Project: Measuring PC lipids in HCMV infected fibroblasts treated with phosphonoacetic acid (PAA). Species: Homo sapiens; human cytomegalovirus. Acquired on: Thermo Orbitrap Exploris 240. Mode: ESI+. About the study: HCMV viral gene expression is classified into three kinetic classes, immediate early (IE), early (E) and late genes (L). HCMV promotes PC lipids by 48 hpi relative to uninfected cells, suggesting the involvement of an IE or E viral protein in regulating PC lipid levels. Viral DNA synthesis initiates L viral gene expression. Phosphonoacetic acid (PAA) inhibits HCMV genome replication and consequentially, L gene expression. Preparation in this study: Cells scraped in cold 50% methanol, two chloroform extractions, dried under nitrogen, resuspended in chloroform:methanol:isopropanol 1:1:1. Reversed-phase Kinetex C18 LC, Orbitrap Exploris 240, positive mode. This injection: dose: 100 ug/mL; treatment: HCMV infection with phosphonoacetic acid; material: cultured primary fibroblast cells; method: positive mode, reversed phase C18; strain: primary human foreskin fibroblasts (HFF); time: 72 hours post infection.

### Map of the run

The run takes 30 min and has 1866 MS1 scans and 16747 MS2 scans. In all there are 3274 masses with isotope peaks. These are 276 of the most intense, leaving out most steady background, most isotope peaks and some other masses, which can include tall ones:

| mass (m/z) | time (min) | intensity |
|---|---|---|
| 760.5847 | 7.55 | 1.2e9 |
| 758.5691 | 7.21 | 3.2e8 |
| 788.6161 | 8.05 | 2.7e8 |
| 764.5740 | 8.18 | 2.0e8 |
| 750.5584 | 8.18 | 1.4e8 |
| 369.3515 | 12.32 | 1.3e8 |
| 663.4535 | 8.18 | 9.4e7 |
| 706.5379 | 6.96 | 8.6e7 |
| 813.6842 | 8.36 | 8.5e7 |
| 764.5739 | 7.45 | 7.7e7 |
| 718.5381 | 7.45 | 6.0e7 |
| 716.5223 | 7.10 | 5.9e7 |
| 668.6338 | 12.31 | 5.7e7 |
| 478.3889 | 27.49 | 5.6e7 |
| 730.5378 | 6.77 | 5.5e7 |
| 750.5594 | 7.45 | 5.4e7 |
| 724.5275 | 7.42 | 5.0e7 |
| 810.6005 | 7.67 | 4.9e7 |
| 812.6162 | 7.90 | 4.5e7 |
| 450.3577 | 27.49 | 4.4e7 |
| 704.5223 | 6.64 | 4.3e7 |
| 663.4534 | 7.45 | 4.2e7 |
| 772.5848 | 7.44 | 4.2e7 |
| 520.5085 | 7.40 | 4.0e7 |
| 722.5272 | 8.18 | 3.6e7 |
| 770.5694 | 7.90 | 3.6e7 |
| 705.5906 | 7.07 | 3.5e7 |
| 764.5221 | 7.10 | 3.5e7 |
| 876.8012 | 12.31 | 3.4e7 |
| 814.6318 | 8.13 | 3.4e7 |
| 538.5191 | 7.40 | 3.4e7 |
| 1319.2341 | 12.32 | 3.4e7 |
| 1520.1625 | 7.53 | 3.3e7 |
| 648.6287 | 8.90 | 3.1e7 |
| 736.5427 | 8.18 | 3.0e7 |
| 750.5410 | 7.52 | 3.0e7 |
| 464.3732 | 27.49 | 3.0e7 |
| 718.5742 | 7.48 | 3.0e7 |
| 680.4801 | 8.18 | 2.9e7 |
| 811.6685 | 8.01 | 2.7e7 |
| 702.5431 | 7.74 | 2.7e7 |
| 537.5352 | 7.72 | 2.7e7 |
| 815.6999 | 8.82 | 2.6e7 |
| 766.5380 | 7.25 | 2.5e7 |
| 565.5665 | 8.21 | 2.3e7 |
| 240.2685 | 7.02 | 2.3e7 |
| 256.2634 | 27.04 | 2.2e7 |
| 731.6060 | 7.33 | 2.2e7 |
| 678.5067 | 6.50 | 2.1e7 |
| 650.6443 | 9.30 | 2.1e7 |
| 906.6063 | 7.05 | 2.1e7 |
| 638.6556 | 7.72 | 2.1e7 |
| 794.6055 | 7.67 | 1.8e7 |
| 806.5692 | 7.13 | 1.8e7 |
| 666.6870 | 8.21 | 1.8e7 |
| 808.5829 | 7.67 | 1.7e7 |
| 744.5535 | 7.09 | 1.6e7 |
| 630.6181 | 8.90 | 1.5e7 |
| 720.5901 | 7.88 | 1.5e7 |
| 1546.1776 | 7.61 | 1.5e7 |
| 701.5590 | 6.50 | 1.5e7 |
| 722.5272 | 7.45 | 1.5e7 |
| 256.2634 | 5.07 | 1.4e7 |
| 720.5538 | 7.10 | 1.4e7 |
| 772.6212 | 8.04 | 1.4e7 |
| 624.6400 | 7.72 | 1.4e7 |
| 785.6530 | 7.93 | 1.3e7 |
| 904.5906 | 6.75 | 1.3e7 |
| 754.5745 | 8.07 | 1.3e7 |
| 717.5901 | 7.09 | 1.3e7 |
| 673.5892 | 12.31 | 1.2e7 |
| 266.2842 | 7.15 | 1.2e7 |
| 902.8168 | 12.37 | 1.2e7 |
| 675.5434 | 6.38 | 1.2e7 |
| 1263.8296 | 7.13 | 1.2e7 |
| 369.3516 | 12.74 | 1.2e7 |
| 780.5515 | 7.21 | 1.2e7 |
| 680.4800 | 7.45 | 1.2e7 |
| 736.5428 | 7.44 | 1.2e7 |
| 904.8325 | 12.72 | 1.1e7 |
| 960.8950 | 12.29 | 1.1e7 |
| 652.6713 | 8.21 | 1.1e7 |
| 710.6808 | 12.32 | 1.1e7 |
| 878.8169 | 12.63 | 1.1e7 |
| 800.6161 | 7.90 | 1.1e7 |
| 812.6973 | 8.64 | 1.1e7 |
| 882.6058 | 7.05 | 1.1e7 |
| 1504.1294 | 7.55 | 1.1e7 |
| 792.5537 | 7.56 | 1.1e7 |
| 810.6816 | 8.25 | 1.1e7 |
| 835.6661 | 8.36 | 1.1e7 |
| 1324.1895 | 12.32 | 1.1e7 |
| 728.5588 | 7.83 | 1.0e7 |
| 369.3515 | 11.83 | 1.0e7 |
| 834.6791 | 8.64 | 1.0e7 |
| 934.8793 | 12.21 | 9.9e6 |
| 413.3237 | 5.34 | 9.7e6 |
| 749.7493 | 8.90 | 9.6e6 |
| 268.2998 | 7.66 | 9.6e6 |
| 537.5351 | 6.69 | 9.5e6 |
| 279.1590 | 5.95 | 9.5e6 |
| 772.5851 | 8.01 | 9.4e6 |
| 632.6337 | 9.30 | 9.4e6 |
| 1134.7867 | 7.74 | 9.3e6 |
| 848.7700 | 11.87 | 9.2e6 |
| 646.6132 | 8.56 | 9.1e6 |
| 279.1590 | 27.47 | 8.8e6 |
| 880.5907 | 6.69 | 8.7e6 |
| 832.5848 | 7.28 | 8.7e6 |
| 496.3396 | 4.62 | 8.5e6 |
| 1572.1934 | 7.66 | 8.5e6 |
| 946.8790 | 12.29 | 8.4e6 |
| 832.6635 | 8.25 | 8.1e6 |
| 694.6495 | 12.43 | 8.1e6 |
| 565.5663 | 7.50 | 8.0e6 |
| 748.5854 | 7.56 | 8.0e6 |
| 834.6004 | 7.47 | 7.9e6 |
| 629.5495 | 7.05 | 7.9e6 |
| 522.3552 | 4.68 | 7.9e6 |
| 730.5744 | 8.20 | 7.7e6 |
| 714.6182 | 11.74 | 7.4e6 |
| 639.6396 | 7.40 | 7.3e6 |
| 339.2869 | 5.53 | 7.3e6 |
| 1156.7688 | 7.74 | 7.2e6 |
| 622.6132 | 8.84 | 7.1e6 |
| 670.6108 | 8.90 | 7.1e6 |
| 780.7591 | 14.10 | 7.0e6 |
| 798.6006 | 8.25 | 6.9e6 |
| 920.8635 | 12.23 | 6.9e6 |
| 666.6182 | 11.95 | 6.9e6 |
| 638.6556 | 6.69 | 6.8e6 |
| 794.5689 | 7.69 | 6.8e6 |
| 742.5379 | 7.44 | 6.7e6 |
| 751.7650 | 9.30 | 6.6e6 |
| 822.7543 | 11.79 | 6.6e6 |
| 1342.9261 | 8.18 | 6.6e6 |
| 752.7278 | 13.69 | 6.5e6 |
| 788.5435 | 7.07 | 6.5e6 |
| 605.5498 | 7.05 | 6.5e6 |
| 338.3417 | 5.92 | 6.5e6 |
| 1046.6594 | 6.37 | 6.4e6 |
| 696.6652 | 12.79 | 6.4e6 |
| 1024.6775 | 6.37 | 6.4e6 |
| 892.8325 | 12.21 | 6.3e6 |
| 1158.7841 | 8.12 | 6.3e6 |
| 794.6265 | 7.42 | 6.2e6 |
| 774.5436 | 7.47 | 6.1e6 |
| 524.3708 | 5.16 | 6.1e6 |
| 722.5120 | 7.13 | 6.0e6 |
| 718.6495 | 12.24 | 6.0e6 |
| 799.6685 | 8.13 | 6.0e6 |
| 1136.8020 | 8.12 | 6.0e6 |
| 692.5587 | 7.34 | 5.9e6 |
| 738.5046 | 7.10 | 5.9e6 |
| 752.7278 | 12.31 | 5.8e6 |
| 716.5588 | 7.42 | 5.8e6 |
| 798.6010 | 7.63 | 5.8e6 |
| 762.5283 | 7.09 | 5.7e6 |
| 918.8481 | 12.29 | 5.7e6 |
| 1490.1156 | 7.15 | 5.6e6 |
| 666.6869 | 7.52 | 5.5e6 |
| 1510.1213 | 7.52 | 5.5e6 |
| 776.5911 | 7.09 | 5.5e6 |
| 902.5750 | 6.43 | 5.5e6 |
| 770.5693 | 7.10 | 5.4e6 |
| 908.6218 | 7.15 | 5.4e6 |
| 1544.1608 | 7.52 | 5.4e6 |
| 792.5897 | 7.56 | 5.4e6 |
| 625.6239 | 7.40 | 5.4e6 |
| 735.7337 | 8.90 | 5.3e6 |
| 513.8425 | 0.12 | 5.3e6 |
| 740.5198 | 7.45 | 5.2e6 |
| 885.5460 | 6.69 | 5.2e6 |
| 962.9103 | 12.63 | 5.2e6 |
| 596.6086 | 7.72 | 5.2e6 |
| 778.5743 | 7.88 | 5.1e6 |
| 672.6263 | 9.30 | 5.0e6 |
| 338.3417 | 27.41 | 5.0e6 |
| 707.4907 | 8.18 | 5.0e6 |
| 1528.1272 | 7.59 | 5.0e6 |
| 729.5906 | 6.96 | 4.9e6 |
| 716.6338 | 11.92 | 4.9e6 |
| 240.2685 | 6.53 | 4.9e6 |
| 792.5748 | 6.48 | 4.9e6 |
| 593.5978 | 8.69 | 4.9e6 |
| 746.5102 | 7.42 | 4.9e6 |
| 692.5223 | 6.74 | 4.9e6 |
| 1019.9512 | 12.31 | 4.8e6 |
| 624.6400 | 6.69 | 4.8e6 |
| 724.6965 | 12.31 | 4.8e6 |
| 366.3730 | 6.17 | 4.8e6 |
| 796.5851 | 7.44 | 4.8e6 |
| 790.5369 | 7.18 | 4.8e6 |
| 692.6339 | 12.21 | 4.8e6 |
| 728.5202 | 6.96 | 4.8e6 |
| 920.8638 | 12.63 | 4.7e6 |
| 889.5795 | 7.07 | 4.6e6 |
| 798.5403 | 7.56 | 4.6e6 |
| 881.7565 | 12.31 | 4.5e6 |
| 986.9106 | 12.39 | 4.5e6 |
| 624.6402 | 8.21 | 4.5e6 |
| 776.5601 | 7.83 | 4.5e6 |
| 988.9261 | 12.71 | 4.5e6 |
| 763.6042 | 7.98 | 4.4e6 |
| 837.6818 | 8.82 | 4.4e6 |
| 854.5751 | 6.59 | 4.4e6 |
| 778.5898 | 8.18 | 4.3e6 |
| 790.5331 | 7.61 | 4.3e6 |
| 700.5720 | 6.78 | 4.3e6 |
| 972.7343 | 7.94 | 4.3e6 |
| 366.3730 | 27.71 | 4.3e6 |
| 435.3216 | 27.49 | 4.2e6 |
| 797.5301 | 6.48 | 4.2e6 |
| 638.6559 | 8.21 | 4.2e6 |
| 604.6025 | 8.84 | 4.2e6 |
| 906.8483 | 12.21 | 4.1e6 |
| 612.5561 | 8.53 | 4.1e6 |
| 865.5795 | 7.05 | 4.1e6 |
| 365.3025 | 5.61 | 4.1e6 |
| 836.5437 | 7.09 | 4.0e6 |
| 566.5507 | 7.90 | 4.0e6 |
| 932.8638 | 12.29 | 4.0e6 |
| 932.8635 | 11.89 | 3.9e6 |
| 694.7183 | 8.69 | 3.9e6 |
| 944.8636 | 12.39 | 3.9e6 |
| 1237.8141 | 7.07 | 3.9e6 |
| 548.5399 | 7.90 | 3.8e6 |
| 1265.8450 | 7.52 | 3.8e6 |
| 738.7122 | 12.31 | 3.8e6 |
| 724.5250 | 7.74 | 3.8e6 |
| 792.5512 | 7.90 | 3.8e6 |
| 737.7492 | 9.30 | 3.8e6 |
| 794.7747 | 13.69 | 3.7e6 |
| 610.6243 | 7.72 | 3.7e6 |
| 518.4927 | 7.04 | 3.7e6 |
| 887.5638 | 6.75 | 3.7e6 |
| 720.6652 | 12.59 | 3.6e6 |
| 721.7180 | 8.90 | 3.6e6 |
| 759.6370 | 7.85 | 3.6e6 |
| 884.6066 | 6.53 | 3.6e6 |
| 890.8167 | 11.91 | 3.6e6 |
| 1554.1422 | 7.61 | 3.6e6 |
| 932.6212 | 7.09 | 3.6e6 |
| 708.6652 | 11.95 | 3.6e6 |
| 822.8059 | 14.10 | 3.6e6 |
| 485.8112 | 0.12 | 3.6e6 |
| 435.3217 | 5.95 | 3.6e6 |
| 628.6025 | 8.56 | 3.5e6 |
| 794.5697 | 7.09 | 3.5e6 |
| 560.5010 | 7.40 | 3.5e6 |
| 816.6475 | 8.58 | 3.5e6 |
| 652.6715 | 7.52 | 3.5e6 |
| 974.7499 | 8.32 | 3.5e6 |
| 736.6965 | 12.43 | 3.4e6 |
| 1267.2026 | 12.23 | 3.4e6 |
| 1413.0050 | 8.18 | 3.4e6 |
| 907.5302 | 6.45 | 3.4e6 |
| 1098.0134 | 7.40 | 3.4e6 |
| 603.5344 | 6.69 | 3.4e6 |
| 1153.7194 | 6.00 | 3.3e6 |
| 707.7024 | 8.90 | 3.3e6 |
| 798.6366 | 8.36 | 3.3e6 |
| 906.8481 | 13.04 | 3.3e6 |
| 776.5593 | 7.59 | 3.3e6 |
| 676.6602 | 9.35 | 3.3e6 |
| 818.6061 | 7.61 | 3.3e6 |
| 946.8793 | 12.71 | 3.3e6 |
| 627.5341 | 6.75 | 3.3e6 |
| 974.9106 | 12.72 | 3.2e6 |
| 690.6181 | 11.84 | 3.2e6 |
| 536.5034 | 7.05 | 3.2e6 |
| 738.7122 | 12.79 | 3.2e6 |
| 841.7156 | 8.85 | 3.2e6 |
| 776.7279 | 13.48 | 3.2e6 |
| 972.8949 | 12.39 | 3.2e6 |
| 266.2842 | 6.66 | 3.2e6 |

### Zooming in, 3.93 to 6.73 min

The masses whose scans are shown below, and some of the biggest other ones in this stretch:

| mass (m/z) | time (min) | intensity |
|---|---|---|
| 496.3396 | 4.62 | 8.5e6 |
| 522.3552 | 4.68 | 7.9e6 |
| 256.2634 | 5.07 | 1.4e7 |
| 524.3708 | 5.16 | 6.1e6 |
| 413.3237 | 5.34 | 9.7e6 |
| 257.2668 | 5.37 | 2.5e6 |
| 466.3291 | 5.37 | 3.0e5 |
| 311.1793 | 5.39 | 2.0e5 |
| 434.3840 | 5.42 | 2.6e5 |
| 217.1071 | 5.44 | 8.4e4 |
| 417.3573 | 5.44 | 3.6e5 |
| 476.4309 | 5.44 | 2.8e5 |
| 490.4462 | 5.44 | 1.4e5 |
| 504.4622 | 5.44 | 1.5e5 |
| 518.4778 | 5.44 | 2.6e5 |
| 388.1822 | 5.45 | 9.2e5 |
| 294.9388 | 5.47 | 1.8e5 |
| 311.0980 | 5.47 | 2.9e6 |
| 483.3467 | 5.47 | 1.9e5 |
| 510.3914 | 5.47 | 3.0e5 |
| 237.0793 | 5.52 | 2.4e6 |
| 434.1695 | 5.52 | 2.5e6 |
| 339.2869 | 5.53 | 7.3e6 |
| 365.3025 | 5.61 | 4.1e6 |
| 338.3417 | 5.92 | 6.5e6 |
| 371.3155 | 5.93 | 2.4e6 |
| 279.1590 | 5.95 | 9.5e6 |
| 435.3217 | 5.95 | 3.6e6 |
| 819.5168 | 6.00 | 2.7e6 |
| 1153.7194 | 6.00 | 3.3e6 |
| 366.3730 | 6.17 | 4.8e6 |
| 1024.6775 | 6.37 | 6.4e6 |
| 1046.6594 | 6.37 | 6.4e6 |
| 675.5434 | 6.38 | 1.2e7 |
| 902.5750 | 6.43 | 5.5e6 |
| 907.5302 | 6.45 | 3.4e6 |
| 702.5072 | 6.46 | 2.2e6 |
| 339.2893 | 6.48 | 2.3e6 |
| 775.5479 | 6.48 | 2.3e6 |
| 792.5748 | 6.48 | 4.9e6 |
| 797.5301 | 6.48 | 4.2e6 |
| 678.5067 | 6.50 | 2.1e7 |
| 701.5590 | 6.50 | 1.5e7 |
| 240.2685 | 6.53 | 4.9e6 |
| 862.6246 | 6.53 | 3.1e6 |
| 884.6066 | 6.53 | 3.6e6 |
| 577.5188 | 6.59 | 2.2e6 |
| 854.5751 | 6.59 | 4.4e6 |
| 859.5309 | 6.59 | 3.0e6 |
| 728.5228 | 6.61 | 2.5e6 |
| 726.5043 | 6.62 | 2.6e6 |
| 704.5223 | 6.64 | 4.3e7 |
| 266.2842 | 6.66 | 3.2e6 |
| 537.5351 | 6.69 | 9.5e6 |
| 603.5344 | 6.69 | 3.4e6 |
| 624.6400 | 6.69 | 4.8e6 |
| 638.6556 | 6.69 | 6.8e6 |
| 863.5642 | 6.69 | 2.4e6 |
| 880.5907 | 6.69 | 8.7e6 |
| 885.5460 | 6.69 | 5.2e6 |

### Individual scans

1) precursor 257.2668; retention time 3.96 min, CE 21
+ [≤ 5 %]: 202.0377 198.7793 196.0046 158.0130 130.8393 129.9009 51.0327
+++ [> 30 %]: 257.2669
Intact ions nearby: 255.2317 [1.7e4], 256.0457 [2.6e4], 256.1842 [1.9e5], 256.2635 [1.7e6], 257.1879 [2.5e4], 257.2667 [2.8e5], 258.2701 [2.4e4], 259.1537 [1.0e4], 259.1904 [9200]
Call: The ion is C16H34NO+. What was isolated is the M+1 isotope of that ion.

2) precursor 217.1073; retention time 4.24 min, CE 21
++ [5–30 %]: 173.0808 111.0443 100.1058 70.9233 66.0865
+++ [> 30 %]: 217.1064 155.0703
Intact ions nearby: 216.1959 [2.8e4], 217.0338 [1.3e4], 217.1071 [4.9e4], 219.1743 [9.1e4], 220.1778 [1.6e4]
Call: Ion formula probably C10H17O5+. A better scan would help confirm this. Confidence 0.79.
Fragment ions: 111.0443 C6H7O2+; 155.0703 C8H11O3+ (C2H6O2 lost); 173.0808 C8H13O4+ (C2H4O lost); 217.1064 precursor
Ranked candidates for C10H16O5 [M+H]+: Lactone G (AA-DEG), O=C1CCCCC(=O)OCCOCCO1, p=0.10; CC1OC2OC(C)C3OC(C)OC3C2O1, p=0.04; none of these, p=0.86

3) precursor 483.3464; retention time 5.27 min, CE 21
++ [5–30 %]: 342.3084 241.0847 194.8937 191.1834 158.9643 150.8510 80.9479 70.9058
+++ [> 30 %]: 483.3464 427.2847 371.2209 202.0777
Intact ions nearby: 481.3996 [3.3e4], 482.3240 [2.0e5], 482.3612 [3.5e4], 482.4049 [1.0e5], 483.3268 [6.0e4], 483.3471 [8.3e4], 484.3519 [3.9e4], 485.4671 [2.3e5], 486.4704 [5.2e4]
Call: Ion formula probably C31H47O4+. A better scan would help confirm this. Confidence 0.72.
Fragment ions: 202.0777 C16H10+•; 371.2209 C23H31O4+; 427.2847 C27H39O4+ (C4H8 lost); 483.3464 precursor

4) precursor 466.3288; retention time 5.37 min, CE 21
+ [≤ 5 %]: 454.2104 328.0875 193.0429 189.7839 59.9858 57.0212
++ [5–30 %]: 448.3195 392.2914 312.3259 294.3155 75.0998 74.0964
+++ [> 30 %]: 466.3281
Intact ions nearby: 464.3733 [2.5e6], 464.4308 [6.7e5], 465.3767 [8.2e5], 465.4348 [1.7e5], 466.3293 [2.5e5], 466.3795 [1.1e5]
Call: Ion C23H49NO6P+, likely [M+H]+ of C23H48NO6P; structure open. Confidence 0.90. Class: Glycerophospholipids.
Fragment ions: 74.0964 C4H12N+; 294.3155 C20H40N+; 312.3259 C20H42NO+; 392.2914 C20H43NO4P+ (C3H6O2 lost); 448.3195 C23H47NO5P+ (H2O lost); 466.3281 precursor

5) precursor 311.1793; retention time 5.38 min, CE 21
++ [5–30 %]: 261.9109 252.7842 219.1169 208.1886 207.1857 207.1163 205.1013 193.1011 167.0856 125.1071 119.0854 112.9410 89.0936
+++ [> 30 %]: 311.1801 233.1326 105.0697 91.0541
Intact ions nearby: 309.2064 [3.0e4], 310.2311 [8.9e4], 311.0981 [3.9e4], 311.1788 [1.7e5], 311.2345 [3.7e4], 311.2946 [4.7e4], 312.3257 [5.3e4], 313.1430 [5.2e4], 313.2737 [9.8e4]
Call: The ion is best explained as C24H23+.
Fragment ions: 91.0541 C7H7+; 105.0697 C8H9+; 119.0854 C9H11+; 167.0856 C13H11+; 193.1011 C15H13+; 205.1013 C16H13+; 207.1163 C16H15+; 219.1169 C17H15+ (C7H8 lost); 233.1326 C18H17+ (C6H6 lost); 311.1801 precursor

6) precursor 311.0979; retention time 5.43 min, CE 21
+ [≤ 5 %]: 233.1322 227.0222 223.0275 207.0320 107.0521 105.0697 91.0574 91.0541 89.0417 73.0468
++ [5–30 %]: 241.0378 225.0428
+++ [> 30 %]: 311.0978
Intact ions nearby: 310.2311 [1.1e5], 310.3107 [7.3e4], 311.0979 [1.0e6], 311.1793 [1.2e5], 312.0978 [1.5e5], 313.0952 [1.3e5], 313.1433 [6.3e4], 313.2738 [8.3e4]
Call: Likely siloxane background ion. Confidence 0.95.

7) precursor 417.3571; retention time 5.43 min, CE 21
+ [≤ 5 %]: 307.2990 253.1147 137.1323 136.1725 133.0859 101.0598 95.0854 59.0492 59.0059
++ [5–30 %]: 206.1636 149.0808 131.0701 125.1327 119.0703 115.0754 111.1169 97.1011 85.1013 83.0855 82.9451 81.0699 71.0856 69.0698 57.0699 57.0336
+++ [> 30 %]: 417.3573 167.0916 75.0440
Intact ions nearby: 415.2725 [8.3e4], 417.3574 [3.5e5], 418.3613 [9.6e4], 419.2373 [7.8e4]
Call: Ion C24H49O5+, likely [M+H]+ of C24H48O5; structure open. Confidence 0.85. Class: Glycerolipids.
Fragment ions: 57.0336 C3H5O+; 57.0699 C4H9+; 59.0492 C3H7O+; 69.0698 C5H9+; 71.0856 C5H11+; 75.0440 C3H7O2+; 81.0699 C6H9+; 83.0855 C6H11+; 85.1013 C6H13+; 95.0854 C7H11+; 97.1011 C7H13+; 101.0598 C5H9O2+; 111.1169 C8H15+; 115.0754 C6H11O2+; 119.0703 C5H11O3+; 125.1327 C9H17+; 131.0701 C6H11O3+; 137.1323 C10H17+; 149.0808 C6H13O4+; 167.0916 C6H15O5+; 307.2990 C21H39O+; 417.3573 precursor
Ranked candidates for C24H48O5 [M+H]+: CCCCCCCCC=CCCCCCCCCOCC(O)COCC(O)CO, p=0.44; CCCCCCCCC=CCCCCCCCCOC(CO)COCC(O)CO, p=0.12; none of these, p=0.44

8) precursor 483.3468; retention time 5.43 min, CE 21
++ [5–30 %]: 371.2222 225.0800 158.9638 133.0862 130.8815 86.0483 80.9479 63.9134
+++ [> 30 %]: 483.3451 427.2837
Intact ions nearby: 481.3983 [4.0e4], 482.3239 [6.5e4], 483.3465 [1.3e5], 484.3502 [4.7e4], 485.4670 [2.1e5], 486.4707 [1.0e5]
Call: Ion formula probably C31H47O4+. A better scan would help confirm this. Confidence 0.72.
Fragment ions: 371.2222 C23H31O4+; 427.2837 C27H39O4+ (C4H8 lost); 483.3451 precursor

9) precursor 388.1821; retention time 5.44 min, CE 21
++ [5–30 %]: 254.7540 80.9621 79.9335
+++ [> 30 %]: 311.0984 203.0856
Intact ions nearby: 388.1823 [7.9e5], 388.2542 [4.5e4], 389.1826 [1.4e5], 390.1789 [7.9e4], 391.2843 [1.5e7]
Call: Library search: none. Candidate ion formulas, none certain: C21H24F2N3O2+, score 0.12.

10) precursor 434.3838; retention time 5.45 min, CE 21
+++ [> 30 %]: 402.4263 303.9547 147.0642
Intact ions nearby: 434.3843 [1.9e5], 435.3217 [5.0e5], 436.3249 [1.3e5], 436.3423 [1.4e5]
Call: Ion formula probably C24H52NO5+. Another ion of the same compound would help confirm this.

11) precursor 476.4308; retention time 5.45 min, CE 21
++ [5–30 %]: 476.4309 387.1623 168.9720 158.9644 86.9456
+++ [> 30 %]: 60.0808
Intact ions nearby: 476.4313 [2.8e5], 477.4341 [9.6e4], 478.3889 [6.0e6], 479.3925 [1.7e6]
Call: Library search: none. Candidate ion formulas, none certain: C27H58NO5+, score 0.31.

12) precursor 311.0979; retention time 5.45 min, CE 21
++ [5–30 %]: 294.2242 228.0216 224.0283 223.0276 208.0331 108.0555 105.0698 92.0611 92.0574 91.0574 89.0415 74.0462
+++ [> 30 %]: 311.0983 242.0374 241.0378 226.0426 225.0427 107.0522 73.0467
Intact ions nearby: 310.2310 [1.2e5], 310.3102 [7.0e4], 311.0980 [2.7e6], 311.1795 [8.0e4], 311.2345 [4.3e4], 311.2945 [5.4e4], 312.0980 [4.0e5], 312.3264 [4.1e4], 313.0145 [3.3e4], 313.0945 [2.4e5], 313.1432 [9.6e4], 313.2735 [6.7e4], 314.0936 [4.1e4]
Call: Likely siloxane background ion. A better scan would help confirm this. Confidence 0.93.

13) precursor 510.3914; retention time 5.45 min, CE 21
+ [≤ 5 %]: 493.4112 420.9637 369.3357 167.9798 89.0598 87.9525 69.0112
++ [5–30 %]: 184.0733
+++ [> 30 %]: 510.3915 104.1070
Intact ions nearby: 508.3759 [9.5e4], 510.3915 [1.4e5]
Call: Ion C26H57NO6P+, likely [M+H]+ of C26H56NO6P; structure open. Confidence 0.97.
Fragment ions: 104.1070 C5H14NO+; 184.0733 C5H15NO4P+; 369.3357 C23H45O3+; 510.3915 precursor

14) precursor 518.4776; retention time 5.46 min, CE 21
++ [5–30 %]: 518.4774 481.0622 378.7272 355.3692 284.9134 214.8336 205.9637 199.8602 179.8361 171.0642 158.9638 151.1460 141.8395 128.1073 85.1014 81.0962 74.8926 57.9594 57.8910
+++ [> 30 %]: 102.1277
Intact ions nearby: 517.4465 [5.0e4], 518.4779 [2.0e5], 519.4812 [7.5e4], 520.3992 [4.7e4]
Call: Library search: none. Candidate ion formulas, none certain: C30H64NO5+, score 0.32.

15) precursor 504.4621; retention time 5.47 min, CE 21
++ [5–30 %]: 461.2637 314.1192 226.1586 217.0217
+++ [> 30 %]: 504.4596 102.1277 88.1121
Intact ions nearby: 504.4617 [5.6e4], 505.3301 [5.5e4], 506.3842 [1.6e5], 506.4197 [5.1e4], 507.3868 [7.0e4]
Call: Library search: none. Candidate ion formulas, none certain: C29H62NO5+, score 0.48.

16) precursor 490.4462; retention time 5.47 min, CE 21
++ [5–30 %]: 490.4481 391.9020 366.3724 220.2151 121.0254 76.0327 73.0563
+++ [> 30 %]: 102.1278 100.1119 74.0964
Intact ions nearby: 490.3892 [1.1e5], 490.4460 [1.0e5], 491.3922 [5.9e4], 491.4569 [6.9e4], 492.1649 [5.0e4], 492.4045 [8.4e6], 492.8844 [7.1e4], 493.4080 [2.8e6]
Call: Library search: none. Candidate ion formulas, none certain: C28H60NO5+, score 0.43. The spectrum may be mixed.

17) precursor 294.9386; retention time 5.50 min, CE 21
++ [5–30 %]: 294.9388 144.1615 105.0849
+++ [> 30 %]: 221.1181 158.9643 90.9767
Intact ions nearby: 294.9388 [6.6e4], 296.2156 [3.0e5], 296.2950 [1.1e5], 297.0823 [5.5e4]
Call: Likely salt cluster ion. Confidence 0.94.

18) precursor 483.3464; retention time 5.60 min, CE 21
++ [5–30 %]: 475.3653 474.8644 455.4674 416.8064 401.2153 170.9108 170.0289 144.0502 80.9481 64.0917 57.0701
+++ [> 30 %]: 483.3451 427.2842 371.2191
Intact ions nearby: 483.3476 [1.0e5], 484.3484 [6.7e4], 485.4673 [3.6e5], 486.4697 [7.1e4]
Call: Ion formula probably C31H47O4+. A better scan would help confirm this.

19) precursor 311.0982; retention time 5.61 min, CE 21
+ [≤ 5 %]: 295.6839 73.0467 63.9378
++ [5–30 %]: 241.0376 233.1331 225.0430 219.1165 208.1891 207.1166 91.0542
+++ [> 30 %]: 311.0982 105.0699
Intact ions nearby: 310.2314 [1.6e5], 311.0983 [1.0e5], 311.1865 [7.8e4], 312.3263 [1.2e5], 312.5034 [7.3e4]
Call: Likely siloxane background ion. A better scan would help confirm this. Confidence 0.93.

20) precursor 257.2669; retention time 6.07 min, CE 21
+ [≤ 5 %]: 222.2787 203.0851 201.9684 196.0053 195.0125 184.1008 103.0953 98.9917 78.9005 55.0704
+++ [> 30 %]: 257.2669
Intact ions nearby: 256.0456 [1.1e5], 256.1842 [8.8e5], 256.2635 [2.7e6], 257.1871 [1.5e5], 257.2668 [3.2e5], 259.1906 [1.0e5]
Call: Ion formula probably C16H34NO+. What was isolated is the M+1 isotope of that ion.

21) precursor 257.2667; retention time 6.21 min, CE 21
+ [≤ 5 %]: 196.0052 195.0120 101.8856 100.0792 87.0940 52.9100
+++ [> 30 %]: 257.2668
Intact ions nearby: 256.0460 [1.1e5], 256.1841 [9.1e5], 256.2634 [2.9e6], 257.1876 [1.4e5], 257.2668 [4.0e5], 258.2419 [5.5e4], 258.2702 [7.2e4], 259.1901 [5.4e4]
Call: The ion is C16H34NO+. What was isolated is the M+1 isotope of that ion.

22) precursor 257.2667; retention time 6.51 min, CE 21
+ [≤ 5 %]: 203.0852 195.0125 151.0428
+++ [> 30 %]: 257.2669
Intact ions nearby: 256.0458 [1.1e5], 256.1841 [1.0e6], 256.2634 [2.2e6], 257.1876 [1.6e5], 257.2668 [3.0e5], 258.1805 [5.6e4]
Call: Ion formula probably C16H34NO+. What was isolated is the M+1 isotope of that ion.

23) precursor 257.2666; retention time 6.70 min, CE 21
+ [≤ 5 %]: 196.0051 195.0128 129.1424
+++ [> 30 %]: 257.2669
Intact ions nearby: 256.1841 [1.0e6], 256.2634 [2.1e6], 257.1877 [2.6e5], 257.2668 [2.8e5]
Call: Ion formula probably C16H34NO+. What was isolated is the M+1 isotope of that ion.

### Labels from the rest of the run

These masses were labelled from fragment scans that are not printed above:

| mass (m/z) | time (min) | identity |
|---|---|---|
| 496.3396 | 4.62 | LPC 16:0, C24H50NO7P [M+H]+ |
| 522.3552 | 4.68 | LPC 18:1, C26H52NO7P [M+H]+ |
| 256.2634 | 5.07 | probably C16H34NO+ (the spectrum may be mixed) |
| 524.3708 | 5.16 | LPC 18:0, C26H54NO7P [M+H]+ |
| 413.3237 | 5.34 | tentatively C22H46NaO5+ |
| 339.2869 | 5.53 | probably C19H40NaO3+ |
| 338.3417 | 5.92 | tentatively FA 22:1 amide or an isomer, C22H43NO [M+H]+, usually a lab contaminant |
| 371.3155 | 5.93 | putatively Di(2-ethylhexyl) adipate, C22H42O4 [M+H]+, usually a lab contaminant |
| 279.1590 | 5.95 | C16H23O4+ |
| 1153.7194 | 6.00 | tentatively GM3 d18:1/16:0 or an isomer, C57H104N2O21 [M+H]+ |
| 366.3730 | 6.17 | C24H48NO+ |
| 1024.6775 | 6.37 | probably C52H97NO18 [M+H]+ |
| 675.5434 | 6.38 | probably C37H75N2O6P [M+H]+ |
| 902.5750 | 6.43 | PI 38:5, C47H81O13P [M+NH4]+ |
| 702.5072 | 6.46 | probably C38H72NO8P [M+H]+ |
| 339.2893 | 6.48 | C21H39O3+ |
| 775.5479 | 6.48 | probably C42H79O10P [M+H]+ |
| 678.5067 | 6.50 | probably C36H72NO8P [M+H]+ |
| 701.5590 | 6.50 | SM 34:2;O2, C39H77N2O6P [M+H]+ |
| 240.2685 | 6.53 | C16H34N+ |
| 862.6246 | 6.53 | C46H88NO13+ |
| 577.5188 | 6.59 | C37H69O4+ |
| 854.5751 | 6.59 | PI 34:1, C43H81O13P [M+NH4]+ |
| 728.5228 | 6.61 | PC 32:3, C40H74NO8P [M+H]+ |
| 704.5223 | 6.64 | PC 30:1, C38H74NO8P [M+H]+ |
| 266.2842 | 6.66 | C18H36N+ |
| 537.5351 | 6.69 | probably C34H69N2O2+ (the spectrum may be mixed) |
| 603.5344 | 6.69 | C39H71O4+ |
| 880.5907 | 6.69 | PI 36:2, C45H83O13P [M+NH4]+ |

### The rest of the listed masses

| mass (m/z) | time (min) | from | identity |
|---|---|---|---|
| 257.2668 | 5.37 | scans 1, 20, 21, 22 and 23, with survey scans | probably an isotope peak of 256.2634 |
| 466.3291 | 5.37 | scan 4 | probably C23H48NO6P [M+H]+ |
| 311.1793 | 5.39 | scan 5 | C24H23+ |
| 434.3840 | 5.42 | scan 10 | tentatively C24H52NO5+ |
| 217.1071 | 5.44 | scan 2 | tentatively C10H17O5+ |
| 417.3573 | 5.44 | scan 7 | probably C24H48O5 [M+H]+ |
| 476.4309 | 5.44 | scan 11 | no label |
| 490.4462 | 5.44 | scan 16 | no label |
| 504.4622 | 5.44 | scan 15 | no label |
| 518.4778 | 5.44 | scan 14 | no label |
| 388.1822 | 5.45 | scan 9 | no label |
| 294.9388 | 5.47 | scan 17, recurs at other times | probably a salt cluster ion (perhaps background, or a peak's tail) |
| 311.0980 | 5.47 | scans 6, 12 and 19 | probably a siloxane background ion |
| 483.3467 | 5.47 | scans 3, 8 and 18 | tentatively C31H47O4+ |
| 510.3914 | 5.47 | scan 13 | probably C26H56NO6P [M+H]+ |
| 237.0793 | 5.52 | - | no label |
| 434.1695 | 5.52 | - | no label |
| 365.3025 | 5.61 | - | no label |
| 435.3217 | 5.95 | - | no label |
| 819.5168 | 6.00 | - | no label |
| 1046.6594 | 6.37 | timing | probably [M+Na]+ of the molecule that gives 1024.6775 (C52H97NO18) |
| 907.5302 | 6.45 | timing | probably [M+Na]+ of the molecule that gives 902.5750 (PI 38:5) |
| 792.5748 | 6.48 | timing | probably [M+NH4]+ of the molecule that gives 775.5479 (C42H79O10P) |
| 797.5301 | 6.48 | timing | probably [M+Na]+ of the molecule that gives 775.5479 (C42H79O10P) |
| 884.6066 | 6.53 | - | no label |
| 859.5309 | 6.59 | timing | probably [M+Na]+ of the molecule that gives 854.5751 (PI 34:1) |
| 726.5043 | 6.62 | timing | probably [M+Na]+ of the molecule that gives 704.5223 (PC 30:1) |
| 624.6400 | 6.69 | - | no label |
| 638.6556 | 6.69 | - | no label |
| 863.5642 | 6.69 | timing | probably [M+H]+ of the molecule that gives 880.5907 (PI 36:2) |
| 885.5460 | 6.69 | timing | probably [M+Na]+ of the molecule that gives 880.5907 (PI 36:2) |

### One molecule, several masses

- At 6.37 min, 2 masses probably come from one molecule, C52H97NO18: 1024.6775 [M+H]+ and 1046.6594 [M+Na]+.
- At 6.43 min, 2 masses probably come from one molecule, PI 38:5 (C47H81O13P): 902.5750 [M+NH4]+ and 907.5302 [M+Na]+.
- At 6.48 min, 3 masses probably come from one molecule, C42H79O10P: 775.5479 [M+H]+, 797.5301 [M+Na]+ and 792.5748 [M+NH4]+.
- At 6.59 min, 2 masses probably come from one molecule, PI 34:1 (C43H81O13P): 854.5751 [M+NH4]+ and 859.5309 [M+Na]+.
- At 6.64 min, 2 masses probably come from one molecule, PC 30:1 (C38H74NO8P): 704.5223 [M+H]+ and 726.5043 [M+Na]+.
- At 6.69 min, 3 masses probably come from one molecule, PI 36:2 (C45H83O13P): 880.5907 [M+NH4]+, 863.5642 [M+H]+ and 885.5460 [M+Na]+.